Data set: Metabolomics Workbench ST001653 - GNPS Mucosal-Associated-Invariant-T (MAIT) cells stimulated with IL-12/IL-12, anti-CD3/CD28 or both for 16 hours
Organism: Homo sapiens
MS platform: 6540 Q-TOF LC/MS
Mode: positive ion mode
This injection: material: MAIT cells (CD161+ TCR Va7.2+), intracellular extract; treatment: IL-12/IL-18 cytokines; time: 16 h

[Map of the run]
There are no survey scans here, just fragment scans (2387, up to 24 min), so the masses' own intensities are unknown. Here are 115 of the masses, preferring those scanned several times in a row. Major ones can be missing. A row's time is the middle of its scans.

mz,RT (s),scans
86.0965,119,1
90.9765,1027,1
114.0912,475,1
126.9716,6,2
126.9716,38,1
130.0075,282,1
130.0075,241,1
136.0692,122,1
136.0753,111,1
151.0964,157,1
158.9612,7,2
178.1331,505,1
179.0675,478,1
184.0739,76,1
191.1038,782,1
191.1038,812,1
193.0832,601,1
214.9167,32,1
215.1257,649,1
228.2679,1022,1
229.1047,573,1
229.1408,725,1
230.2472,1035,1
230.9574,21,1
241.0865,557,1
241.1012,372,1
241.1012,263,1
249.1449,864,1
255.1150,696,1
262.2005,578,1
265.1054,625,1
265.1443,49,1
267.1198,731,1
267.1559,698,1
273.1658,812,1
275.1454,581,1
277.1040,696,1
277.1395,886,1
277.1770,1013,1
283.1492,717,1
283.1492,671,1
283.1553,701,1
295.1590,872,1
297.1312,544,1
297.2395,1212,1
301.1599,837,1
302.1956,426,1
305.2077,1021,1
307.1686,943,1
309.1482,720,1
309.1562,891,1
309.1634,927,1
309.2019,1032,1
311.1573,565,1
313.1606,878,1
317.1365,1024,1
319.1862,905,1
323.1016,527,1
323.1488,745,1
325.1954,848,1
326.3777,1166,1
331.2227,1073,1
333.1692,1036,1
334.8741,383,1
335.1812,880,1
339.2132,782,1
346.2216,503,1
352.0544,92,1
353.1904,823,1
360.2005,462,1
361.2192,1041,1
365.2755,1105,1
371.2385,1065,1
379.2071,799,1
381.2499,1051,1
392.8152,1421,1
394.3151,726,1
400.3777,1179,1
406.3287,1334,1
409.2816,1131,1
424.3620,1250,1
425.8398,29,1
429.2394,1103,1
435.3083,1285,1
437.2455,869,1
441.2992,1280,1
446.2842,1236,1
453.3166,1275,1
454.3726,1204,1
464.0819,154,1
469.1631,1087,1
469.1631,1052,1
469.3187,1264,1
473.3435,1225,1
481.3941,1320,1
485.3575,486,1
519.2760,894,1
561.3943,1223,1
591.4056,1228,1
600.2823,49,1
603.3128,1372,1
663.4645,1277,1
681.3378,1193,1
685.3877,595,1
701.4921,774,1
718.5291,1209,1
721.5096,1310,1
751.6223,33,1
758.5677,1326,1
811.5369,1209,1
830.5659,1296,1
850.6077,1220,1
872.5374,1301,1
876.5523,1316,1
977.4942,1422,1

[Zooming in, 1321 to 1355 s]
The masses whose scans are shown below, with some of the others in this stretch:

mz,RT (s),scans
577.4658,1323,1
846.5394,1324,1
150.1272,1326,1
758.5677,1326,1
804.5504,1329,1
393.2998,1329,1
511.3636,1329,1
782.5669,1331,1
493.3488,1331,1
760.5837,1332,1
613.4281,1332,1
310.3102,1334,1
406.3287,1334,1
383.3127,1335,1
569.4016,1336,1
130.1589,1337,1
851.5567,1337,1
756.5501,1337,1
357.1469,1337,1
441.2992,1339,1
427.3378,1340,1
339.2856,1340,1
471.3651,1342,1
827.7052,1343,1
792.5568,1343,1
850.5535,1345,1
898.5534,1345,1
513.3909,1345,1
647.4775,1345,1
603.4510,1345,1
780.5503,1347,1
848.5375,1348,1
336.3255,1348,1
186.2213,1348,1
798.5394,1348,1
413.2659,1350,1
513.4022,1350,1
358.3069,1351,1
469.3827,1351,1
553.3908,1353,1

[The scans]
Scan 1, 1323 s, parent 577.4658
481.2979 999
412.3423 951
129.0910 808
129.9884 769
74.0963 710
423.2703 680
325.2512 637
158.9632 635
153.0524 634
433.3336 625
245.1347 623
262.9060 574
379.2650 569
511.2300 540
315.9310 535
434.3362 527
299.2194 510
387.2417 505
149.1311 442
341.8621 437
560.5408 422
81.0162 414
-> Not annotated.

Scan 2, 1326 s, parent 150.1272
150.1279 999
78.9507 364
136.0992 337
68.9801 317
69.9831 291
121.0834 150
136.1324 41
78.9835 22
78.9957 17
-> Ion formula probably C10H16N+. Some main peaks are unassigned, so the spectrum may be mixed.

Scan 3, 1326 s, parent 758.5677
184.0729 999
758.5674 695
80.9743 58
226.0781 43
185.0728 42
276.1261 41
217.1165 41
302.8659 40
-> phosphatidylcholine; PC 34:2; C42H80NO8P; [M+H]+.
Annotated peaks:
  758.5674 C42H81NO8P+ precursor
  184.0729 C5H15NO4P+
  80.9743 H2O3P+

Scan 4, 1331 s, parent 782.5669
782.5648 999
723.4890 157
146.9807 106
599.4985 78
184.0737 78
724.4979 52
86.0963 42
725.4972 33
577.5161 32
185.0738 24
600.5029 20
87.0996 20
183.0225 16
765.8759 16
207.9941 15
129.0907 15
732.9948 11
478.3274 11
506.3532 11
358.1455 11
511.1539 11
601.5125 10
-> Likely formula C42H82NO8P ([M+Na]+, ion C42H82NNaO8P+). Confidence 0.91. Class: Glycerophospholipids.
Annotated peaks:
  782.5648 C42H82NNaO8P+ precursor
  723.4890 C39H73NaO8P+
  599.4985 C37H68NaO4+
  146.9807 C2H5NaO4P+
  129.0907 C7H13O2+
  86.0963 C5H12N+

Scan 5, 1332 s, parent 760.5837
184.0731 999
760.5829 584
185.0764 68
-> Elutes with scan 4, and together they fit one molecule, C42H82NO8P, as [M+Na]+ there and [M+H]+ here. Level 3: PC 34:1 | C42H82NO8P | [M+H]+.
Annotated peaks:
  760.5829 C42H83NO8P+ precursor
  184.0731 C5H15NO4P+

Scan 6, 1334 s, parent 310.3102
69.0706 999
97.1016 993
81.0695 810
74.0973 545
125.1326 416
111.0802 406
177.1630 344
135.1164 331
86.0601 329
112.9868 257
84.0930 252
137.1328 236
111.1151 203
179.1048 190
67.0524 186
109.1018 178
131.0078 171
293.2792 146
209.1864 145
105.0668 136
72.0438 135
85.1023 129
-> Probably FA 20:1 amide, C20H39NO, as [M+H]+. Confidence 0.74.
Annotated peaks:
  137.1328 C10H17+
  135.1164 C10H15+
  125.1326 C9H17+
  111.0802 C7H11O+
  109.1018 C8H13+
  97.1016 C7H13+
  86.0601 C4H8NO+
  81.0695 C6H9+
  72.0438 C3H6NO+
  69.0706 C5H9+

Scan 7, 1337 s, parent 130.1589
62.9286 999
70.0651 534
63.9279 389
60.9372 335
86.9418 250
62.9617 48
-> Composition C8H20N+; not identified further. This scan alone may not settle the call. Some main peaks are unassigned, so the spectrum may be mixed.

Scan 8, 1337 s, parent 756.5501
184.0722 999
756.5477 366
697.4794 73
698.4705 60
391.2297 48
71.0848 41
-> Probably PC 34:3, C42H78NO8P, as [M+H]+. Confidence 0.76.
Annotated peaks:
  756.5477 C42H79NO8P+ precursor
  697.4794 C39H70O8P+
  184.0722 C5H15NO4P+
  71.0848 C5H11+

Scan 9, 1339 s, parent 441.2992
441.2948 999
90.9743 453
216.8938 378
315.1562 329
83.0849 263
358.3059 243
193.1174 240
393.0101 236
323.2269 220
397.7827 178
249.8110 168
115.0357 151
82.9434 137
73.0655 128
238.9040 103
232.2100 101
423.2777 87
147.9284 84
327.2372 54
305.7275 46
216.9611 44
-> Unknown.

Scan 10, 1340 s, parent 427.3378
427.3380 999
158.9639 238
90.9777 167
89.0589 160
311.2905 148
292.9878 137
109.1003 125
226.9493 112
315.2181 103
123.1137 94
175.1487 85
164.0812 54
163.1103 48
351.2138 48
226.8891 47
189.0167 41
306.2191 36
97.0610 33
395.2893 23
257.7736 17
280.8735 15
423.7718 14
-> No annotation.

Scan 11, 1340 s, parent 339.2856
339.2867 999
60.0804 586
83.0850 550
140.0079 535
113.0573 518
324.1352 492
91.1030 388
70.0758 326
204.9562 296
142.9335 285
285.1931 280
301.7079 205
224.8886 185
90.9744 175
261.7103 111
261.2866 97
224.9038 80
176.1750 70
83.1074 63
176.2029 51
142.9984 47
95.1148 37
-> No annotation.

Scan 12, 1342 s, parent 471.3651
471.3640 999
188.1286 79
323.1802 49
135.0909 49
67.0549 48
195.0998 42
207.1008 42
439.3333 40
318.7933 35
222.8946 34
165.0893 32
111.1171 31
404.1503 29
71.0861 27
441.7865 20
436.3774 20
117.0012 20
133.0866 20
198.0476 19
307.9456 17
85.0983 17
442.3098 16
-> No confident match or formula.

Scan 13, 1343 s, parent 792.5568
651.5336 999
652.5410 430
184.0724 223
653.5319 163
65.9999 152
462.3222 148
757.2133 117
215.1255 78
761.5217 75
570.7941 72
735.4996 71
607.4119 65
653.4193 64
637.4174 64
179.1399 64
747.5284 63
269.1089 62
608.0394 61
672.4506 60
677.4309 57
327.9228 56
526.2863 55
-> Ion formula probably C45H79NO8P+. Confidence 0.74. Class: Glycerophospholipids.
Annotated peaks:
  747.5284 C44H76O7P+
  653.4193 C36H62O8P+
  652.5410 C39H75NO4P+
  651.5336 C43H71O4+
  607.4119 C35H60O6P+
  462.3222 C27H44NO5+
  184.0724 C5H15NO4P+

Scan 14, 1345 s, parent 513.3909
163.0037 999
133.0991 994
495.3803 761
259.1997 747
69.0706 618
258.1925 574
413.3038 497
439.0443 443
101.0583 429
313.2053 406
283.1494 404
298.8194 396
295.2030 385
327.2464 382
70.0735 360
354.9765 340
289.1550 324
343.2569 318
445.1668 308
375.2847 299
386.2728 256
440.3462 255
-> Losses from the precursor: H2O to 495.3803.

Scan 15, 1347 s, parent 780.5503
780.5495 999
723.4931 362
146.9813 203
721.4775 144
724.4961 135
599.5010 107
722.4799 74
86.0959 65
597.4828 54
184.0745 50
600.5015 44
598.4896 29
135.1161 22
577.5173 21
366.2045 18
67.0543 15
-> A weak lead: PC 34:2, C42H80NO8P, [M+Na]+. Confidence 0.60.
Annotated peaks:
  780.5495 C42H80NNaO8P+ precursor
  723.4931 C39H73NaO8P+
  721.4775 C39H71NaO8P+
  598.4896 C33H70NNaO4P+
  146.9813 C2H5NaO4P+
  135.1161 C10H15+
  86.0959 C5H12N+
  67.0543 C5H7+

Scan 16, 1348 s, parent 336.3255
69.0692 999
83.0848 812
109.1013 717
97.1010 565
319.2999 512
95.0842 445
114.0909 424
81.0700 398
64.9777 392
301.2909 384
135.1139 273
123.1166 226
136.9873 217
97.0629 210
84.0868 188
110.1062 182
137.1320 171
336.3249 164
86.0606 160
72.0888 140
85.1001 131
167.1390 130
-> Composition C22H42NO+; not identified further. Confidence 0.96.
Annotated peaks:
  336.3249 C22H42NO+ precursor
  319.2999 C22H39O+
  137.1320 C10H17+
  123.1166 C9H15+
  114.0909 C6H12NO+
  109.1013 C8H13+
  97.1010 C7H13+
  86.0606 C4H8NO+
  85.1001 C6H13+
  83.0848 C6H11+
  81.0700 C6H9+
  69.0692 C5H9+

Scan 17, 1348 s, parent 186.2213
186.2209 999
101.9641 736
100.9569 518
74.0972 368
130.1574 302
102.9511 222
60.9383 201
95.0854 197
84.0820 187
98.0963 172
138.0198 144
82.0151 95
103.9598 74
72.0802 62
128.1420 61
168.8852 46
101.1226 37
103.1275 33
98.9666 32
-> Composition C12H28N+; not identified further. This scan alone may not settle the call. Some main peaks are unassigned, so the spectrum may be mixed.

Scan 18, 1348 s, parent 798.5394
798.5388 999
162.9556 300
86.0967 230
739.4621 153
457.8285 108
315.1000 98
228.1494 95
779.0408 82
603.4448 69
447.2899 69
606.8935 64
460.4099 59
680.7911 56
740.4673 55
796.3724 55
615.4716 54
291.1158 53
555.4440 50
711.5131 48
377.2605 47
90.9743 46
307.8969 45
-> Probably PC 34:1, C42H82NO8P, as [M+K]+.

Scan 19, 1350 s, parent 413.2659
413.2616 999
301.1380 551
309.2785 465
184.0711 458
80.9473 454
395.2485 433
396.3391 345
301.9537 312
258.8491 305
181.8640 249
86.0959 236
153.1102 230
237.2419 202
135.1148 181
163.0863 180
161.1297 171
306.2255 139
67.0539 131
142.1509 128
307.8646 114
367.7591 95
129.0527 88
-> Unassigned.

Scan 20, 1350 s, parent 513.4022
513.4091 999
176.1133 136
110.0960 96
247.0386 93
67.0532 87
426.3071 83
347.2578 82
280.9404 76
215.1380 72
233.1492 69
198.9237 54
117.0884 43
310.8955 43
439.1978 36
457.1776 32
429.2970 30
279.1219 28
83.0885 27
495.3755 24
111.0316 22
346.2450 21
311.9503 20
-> Not annotated.

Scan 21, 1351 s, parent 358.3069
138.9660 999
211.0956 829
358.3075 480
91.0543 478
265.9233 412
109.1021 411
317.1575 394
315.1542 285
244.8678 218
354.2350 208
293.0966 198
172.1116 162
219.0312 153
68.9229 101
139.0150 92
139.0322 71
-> Ion formula probably C22H41NNaO+. Another ion of the same compound would help confirm this. Some main peaks are unassigned, so the spectrum may be mixed.

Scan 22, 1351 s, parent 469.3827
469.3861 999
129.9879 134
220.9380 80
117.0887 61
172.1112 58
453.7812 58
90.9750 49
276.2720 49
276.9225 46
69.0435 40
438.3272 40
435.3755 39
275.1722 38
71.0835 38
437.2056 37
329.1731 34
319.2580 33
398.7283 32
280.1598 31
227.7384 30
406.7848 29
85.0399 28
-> No confident match or formula.

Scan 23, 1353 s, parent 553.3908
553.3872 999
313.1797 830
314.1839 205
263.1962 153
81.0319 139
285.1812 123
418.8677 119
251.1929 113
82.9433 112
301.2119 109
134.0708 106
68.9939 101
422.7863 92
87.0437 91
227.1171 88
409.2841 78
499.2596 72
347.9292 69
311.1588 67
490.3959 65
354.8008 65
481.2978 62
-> Unknown.

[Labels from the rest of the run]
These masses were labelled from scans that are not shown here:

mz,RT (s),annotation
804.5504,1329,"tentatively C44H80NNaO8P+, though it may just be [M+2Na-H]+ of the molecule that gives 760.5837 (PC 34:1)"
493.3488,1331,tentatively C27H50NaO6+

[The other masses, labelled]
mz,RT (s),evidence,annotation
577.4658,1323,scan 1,unlabelled
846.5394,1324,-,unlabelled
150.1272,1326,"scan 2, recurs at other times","tentatively C10H16N+ (the spectrum may be mixed) (perhaps background, or a peak's tail)"
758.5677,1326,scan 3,"PC 34:2, C42H80NO8P [M+H]+"
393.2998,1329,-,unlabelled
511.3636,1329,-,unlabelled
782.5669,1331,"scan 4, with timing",probably [M+Na]+ of the molecule that gives 760.5837 (PC 34:1)
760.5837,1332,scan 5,"PC 34:1, C42H82NO8P [M+H]+"
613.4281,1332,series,"likely an ethoxylated polymer, one of a series with steps of C2H4O"
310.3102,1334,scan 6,"likely FA 20:1 amide, C20H39NO [M+H]+"
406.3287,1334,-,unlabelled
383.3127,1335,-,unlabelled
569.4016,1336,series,"likely an ethoxylated polymer, one of a series with steps of C2H4O"
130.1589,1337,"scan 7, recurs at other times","probably C8H20N+ (the spectrum may be mixed) (perhaps background, or a peak's tail)"
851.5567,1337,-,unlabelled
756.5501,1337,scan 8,"likely PC 34:3, C42H78NO8P [M+H]+"
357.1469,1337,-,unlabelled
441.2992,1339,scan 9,unlabelled
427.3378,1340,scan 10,unlabelled
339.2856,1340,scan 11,unlabelled
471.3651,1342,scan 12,unlabelled
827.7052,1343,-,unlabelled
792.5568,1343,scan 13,tentatively C45H79NO8P+
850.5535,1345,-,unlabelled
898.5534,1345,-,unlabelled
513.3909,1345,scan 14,unlabelled
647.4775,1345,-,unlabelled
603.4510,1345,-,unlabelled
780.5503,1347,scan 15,"tentatively PC 34:2, C42H80NO8P [M+Na]+"
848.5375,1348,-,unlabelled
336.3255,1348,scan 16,C22H42NO+
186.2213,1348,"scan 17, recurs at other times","probably C12H28N+ (the spectrum may be mixed) (perhaps background, or a peak's tail)"
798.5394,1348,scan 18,"likely PC 34:1, C42H82NO8P [M+K]+"
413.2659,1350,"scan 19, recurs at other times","unlabelled (perhaps background, or a peak's tail)"
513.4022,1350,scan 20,unlabelled
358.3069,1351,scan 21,tentatively C22H41NNaO+ (the spectrum may be mixed)
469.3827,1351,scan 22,unlabelled
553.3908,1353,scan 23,unlabelled

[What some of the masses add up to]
- At 1332 s, 2 masses probably come from one molecule, PC 34:1 (C42H82NO8P): 760.5837 [M+H]+ and 782.5669 [M+Na]+.